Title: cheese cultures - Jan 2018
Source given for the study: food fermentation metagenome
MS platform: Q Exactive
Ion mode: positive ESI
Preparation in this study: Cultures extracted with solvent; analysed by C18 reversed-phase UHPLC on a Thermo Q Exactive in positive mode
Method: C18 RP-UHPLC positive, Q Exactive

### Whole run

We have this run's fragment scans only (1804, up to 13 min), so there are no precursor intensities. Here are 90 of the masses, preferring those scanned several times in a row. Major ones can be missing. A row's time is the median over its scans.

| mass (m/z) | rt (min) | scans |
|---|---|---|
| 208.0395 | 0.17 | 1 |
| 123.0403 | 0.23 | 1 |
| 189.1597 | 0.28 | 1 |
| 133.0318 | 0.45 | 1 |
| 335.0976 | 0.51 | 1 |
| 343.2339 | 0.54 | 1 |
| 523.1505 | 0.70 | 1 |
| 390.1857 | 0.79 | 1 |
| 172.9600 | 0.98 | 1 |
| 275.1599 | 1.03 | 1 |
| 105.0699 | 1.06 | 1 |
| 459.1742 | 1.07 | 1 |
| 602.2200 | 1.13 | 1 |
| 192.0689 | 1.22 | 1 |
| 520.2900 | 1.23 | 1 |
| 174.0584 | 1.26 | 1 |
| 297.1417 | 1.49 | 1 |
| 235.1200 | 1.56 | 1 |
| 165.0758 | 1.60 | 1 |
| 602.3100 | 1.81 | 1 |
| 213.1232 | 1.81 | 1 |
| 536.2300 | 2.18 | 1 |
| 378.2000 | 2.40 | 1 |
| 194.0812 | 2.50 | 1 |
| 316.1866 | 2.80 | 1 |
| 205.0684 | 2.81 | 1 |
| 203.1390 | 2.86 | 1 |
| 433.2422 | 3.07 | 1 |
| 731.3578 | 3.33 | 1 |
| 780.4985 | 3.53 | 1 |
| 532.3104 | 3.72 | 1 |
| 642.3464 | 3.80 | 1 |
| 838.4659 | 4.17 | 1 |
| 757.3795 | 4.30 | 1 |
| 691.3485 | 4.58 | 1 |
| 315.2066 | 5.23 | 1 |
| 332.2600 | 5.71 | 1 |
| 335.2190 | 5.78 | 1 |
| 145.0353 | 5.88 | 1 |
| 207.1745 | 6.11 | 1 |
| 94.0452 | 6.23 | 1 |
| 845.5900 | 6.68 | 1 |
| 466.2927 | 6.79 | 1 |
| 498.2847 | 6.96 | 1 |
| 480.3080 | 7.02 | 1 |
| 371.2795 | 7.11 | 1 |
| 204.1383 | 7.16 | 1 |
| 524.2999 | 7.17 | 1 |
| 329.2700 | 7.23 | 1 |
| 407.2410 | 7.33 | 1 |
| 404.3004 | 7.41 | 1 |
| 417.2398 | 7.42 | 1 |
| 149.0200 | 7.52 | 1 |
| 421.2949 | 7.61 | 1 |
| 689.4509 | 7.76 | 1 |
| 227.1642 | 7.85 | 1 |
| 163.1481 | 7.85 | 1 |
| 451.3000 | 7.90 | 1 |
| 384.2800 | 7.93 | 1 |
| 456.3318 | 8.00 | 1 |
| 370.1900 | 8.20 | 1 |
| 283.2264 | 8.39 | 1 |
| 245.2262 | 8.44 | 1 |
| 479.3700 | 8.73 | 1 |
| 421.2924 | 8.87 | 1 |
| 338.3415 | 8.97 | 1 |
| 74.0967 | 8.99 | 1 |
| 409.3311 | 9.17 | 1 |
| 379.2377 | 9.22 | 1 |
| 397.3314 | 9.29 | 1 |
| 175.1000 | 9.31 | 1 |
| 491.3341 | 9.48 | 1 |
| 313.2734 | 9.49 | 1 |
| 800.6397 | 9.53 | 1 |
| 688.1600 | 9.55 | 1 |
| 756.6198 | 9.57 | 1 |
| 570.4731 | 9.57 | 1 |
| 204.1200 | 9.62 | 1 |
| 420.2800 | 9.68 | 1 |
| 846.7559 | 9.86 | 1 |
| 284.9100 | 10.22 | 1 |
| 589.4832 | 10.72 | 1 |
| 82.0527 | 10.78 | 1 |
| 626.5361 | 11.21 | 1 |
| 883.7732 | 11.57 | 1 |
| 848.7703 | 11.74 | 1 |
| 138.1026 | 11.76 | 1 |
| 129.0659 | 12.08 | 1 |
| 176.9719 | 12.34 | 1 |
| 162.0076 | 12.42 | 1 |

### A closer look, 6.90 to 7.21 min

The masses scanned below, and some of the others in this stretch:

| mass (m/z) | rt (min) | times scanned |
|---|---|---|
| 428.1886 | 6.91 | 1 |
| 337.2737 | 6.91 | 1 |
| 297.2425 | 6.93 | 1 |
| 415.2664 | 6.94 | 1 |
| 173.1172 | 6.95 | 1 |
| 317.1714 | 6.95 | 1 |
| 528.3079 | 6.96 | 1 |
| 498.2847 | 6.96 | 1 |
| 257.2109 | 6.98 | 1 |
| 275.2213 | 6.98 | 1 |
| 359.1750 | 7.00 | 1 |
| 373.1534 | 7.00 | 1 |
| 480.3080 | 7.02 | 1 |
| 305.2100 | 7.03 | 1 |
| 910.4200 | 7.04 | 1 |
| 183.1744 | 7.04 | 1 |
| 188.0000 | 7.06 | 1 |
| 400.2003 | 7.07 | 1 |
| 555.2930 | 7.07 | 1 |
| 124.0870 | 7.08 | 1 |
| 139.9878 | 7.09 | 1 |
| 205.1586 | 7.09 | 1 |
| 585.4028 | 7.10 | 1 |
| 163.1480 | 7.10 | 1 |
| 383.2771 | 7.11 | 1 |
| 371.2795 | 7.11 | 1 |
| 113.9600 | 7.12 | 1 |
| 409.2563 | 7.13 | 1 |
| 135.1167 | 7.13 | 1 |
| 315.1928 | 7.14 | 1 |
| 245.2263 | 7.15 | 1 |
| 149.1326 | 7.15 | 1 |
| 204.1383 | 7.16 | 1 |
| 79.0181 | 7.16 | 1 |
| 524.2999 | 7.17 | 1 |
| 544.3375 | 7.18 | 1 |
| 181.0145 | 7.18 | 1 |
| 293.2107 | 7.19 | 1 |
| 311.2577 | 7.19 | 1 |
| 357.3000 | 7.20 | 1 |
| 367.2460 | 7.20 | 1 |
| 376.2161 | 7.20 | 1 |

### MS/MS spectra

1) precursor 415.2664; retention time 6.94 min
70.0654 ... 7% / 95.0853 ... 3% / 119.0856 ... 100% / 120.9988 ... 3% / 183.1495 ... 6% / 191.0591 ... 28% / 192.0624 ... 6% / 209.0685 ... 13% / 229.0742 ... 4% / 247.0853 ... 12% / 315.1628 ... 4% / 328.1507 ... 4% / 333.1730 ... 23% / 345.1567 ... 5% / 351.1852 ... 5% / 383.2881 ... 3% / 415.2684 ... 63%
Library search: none. No confident formula. Small ions: 119.0856 C9H11+, 70.0654 C4H8N+.

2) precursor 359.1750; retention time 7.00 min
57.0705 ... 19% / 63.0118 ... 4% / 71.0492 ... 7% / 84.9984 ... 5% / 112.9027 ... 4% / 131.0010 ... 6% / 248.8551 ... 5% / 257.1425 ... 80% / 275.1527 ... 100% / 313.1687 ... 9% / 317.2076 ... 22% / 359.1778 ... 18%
Reads as metal adduct ion. (p = 0.52)

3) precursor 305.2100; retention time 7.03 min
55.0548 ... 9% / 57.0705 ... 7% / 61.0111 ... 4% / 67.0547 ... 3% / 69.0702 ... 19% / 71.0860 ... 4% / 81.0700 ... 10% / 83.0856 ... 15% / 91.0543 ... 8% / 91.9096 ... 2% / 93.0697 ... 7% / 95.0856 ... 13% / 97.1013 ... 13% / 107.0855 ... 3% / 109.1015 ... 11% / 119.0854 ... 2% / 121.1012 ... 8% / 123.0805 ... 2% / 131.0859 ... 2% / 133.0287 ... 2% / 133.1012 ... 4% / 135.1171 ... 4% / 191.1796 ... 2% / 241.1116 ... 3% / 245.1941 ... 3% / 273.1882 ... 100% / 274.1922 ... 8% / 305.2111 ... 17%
Best ion formula, uncertain: C19H29O3+. Some main peaks are unassigned, so the spectrum may be mixed.

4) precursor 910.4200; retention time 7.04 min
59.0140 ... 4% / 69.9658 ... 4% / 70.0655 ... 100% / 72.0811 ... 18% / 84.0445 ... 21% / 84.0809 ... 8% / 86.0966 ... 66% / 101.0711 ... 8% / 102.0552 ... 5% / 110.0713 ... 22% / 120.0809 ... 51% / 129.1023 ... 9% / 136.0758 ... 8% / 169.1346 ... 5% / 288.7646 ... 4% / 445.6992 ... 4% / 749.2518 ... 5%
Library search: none. No confident formula. Small ions: 136.0758 C8H10NO+, 129.1023 C6H13N2O+, 120.0809 C8H10N+, 110.0713 C5H8N3+, 102.0552 C4H8NO2+, 101.0711 C4H9N2O+, 86.0966 C5H12N+, 84.0809 C5H10N+, 84.0445 C4H6NO+, 72.0811 C4H10N+, 70.0655 C4H8N+. Commonly read as 120.0809 (phenylalanine immonium), 110.0713 (histidine immonium), 86.0966 (leucine or isoleucine immonium), though other structures fit.

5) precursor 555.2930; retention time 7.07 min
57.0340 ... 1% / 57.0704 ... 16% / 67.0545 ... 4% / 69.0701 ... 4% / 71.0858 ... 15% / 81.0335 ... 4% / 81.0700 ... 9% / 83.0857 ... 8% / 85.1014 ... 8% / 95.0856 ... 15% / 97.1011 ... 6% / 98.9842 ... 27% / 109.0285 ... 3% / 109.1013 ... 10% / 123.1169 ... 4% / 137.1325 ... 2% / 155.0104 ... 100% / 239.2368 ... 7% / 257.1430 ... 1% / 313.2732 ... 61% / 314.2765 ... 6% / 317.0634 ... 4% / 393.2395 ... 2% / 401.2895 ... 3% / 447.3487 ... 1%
Likely the lipid LPI 16:0 (C25H49O12P, [M+H-H2O]+). (p = 0.83).
Assigned peaks: 57.0704 C4H9+; 69.0701 C5H9+; 71.0858 C5H11+; 81.0335 C5H5O+; 81.0700 C6H9+; 83.0857 C6H11+; 85.1014 C6H13+; 95.0856 C7H11+; 97.1011 C7H13+; 98.9842 H4O4P+; 109.1013 C8H13+; 123.1169 C9H15+; 155.0104 C3H8O5P+; 239.2368 C16H31O+; 313.2732 C19H37O3+

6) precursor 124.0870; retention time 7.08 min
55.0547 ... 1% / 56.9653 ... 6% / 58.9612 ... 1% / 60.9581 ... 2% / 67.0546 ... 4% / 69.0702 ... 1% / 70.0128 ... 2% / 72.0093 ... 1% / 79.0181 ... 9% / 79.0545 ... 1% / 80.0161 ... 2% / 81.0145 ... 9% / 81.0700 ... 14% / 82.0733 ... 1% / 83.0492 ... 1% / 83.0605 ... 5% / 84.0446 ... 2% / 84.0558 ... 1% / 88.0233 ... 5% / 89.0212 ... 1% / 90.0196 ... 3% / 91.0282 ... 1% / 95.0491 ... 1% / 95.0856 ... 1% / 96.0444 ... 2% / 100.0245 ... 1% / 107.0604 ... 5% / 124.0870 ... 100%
Best ion formula, uncertain: C6H10N3+.

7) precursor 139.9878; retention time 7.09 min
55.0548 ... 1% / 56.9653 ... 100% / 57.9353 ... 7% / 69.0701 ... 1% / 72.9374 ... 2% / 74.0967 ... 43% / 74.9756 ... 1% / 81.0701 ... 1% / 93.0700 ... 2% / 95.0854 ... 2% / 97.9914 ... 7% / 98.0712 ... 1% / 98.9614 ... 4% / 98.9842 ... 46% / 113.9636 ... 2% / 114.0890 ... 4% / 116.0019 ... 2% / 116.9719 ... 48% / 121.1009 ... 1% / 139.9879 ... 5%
Reads as inorganic or metal-containing ion. This scan alone may not settle the call. (p = 0.78)

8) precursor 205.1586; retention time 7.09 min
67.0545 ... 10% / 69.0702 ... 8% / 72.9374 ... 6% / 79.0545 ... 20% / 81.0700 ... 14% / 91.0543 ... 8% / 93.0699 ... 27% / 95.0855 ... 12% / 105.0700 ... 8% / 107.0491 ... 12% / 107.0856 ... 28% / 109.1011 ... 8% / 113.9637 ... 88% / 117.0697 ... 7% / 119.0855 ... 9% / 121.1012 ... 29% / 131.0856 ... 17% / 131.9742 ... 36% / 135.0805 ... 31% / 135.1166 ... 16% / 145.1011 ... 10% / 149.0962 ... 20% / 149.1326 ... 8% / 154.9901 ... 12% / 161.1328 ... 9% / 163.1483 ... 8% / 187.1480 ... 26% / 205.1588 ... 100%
Composition C14H21O+; not identified further. (p = 0.99).
Assigned peaks: 67.0545 C5H7+; 69.0702 C5H9+; 79.0545 C6H7+; 81.0700 C6H9+; 91.0543 C7H7+; 93.0699 C7H9+; 95.0855 C7H11+; 105.0700 C8H9+; 107.0491 C7H7O+; 107.0856 C8H11+; 109.1011 C8H13+; 117.0697 C9H9+; 119.0855 C9H11+; 121.1012 C9H13+; 131.0856 C10H11+; 135.0805 C9H11O+; 135.1166 C10H15+; 145.1011 C11H13+; 149.0962 C10H13O+; 149.1326 C11H17+; 161.1328 C12H17+; 163.1483 C12H19+; 187.1480 C14H19+; 205.1588 precursor
Candidates for C14H20O [M+H]+, with the chance of each: 2-Benzylidene-1-heptanol, CCCCCC(=Cc1ccccc1)CO, p=0.12; not listed, p=0.88

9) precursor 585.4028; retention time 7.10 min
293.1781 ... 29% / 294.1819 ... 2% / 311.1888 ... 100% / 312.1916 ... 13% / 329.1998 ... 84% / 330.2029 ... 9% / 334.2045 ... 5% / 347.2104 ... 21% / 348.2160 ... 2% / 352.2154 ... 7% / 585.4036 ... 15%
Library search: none. Tentative formulas, best first: C31H58N2O6P+ 0.46.

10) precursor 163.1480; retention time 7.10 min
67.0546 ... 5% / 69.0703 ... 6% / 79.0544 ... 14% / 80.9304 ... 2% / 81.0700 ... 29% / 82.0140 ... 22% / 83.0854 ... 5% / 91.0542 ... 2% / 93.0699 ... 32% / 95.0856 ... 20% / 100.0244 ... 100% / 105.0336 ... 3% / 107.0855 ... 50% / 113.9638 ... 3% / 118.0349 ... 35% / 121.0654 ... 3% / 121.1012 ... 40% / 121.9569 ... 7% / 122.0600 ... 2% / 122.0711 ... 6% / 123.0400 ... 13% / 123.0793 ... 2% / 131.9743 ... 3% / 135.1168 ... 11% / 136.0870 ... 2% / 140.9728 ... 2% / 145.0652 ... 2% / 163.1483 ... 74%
Composition C12H19+; not identified further. (p = 0.98).
Assigned peaks: 67.0546 C5H7+; 69.0703 C5H9+; 79.0544 C6H7+; 81.0700 C6H9+; 83.0854 C6H11+; 93.0699 C7H9+; 95.0856 C7H11+; 107.0855 C8H11+; 121.1012 C9H13+; 135.1168 C10H15+; 163.1483 precursor

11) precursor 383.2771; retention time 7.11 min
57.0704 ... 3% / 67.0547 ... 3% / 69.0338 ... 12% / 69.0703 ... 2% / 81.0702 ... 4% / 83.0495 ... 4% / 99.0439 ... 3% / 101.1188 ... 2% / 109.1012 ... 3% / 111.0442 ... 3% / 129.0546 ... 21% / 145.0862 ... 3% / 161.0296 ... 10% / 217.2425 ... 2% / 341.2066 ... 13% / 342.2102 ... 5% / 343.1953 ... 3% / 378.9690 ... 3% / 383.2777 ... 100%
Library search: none. No confident formula. Small ions: 145.0862 C7H13O3+, 129.0546 C6H9O3+, 111.0442 C6H7O2+, 109.1012 C8H13+, 99.0439 C5H7O2+, 83.0495 C5H7O+, 81.0702 C6H9+, 69.0703 C5H9+, 69.0338 C4H5O+, 67.0547 C5H7+, 57.0704 C4H9+.

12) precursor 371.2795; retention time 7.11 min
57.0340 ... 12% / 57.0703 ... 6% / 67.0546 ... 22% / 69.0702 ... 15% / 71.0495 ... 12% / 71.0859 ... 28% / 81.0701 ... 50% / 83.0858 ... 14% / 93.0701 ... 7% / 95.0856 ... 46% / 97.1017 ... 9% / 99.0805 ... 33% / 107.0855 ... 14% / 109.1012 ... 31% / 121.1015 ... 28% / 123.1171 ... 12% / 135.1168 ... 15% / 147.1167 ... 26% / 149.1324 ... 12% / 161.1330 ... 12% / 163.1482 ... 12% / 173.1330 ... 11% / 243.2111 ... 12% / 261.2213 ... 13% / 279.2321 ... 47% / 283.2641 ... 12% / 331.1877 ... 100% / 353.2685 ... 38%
Composition C21H39O5+; not identified further. (p = 1.00).
Assigned peaks: 57.0340 C3H5O+; 57.0703 C4H9+; 67.0546 C5H7+; 69.0702 C5H9+; 71.0495 C4H7O+; 71.0859 C5H11+; 81.0701 C6H9+; 83.0858 C6H11+; 93.0701 C7H9+; 95.0856 C7H11+; 97.1017 C7H13+; 99.0805 C6H11O+; 107.0855 C8H11+; 109.1012 C8H13+; 121.1015 C9H13+; 123.1171 C9H15+; 135.1168 C10H15+; 147.1167 C11H15+; 149.1324 C11H17+; 161.1330 C12H17+; 163.1482 C12H19+; 173.1330 C13H17+; 243.2111 C18H27+; 261.2213 C18H29O+; 279.2321 C18H31O2+; 283.2641 C18H35O2+; 353.2685 C21H37O4+

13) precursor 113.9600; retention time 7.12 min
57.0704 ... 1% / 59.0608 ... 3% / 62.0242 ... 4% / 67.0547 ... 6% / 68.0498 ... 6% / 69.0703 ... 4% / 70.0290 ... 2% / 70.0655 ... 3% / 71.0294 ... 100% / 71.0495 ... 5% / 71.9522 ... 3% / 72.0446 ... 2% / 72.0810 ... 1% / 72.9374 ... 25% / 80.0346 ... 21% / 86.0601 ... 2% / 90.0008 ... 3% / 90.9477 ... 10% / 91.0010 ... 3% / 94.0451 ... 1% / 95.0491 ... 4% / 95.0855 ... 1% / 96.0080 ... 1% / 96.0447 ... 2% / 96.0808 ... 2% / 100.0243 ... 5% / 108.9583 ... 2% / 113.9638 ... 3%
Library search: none. No confident formula.

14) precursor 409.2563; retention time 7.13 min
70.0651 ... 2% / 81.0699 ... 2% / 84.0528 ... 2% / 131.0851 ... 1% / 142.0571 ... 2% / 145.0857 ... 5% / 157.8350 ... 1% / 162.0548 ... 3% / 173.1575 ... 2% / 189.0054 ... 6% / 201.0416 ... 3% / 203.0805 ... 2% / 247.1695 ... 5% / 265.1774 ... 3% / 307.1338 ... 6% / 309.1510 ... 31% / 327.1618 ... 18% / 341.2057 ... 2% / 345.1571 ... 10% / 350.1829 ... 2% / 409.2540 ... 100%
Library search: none. No confident formula. Small ions: 145.0857 C7H13O3+, 81.0699 C6H9+, 70.0651 C4H8N+.

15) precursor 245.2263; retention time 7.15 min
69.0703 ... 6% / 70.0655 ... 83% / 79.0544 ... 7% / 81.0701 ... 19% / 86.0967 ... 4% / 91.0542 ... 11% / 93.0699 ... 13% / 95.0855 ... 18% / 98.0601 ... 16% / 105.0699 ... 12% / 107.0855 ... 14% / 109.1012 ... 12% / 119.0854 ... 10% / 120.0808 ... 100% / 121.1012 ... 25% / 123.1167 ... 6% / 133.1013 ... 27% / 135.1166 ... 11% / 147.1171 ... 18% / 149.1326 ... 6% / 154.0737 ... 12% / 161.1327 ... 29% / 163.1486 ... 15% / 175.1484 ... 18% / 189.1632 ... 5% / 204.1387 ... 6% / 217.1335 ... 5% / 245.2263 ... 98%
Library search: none. No confident formula. Small ions: 163.1486 C12H19+, 161.1327 C12H17+, 149.1326 C11H17+, 147.1171 C11H15+, 135.1166 C10H15+, 133.1013 C10H13+, 123.1167 C9H15+, 121.1012 C9H13+, 119.0854 C9H11+, 109.1012 C8H13+, 107.0855 C8H11+, 105.0699 C8H9+, 95.0855 C7H11+, 93.0699 C7H9+, 91.0542 C7H7+, 81.0701 C6H9+, 79.0544 C6H7+, 69.0703 C5H9+.

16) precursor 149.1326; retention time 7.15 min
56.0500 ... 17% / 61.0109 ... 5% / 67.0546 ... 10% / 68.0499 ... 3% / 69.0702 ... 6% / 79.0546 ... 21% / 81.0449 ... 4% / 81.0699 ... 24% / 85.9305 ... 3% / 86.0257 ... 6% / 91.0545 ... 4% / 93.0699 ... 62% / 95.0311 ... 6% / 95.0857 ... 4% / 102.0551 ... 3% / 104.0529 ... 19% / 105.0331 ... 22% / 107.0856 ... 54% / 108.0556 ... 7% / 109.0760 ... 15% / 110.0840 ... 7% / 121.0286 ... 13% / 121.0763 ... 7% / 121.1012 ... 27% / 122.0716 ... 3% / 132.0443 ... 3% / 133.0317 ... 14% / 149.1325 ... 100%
Composition C11H17+; not identified further. This scan alone may not settle the call. (p = 0.98).
Assigned peaks: 67.0546 C5H7+; 69.0702 C5H9+; 79.0546 C6H7+; 81.0699 C6H9+; 91.0545 C7H7+; 93.0699 C7H9+; 95.0857 C7H11+; 107.0856 C8H11+; 121.1012 C9H13+; 149.1325 precursor

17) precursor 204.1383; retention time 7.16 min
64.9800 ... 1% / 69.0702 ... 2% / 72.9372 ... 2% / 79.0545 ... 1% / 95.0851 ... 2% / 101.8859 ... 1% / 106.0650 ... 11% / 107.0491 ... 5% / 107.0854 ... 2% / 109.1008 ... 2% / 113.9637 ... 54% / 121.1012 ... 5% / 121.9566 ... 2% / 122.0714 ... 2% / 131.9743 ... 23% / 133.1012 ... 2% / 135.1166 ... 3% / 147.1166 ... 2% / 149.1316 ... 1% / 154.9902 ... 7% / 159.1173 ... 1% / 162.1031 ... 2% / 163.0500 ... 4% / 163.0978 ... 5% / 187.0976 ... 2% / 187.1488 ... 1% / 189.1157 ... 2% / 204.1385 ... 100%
Best ion formula, uncertain: C13H18NO+.

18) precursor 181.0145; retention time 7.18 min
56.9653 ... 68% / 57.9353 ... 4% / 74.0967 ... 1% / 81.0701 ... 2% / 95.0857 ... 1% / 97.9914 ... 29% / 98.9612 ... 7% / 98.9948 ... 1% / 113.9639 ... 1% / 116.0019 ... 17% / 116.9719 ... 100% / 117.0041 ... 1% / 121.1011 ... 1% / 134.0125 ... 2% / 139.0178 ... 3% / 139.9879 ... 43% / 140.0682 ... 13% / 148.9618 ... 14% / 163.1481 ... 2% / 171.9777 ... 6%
Reads as inorganic or metal-containing ion. (p = 0.80)

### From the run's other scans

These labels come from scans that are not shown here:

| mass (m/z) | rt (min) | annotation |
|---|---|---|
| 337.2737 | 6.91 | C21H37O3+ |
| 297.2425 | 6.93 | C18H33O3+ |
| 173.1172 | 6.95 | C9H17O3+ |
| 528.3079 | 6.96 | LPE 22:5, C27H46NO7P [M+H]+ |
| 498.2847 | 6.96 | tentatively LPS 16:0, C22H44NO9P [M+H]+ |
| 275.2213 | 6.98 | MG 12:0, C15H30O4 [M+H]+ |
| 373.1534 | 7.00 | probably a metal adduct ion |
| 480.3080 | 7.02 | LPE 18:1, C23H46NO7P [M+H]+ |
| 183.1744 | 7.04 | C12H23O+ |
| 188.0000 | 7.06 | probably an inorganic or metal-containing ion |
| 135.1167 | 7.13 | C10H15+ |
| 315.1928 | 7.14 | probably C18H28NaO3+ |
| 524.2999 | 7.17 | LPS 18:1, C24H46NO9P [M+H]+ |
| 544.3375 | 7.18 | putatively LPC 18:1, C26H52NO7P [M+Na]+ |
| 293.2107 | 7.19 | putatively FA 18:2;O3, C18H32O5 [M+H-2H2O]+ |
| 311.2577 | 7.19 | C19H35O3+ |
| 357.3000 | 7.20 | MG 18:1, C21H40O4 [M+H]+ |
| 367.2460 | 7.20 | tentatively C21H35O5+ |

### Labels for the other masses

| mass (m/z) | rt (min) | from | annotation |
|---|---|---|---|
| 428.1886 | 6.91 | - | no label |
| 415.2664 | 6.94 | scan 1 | no label |
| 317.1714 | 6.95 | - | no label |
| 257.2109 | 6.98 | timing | probably [M+H-H2O]+ of the molecule that gives 275.2213 (MG 12:0) |
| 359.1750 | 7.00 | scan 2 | probably a metal adduct ion |
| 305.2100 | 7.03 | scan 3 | tentatively C19H29O3+ (the spectrum may be mixed) |
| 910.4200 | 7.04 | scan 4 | no label |
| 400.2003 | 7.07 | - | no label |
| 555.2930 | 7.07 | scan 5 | likely LPI 16:0, C25H49O12P [M+H-H2O]+ |
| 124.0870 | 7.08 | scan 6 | tentatively C6H10N3+ |
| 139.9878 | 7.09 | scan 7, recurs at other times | probably an inorganic or metal-containing ion (perhaps background, or a peak's tail) |
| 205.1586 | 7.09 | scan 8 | C14H21O+ |
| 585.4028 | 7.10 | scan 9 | no label |
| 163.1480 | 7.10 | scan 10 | C12H19+ |
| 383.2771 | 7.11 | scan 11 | no label |
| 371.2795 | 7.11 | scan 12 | C21H39O5+ |
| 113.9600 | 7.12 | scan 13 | no label |
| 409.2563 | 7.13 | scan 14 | no label |
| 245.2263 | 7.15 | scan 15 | no label |
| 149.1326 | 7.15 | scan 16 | probably C11H17+ |
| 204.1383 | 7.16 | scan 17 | tentatively C13H18NO+ |
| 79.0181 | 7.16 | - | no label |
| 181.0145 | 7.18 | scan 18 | probably an inorganic or metal-containing ion |
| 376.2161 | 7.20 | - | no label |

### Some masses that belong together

- At 6.98 min, 2 masses probably come from one molecule, MG 12:0 (C15H30O4): 275.2213 [M+H]+ and 257.2109 [M+H-H2O]+.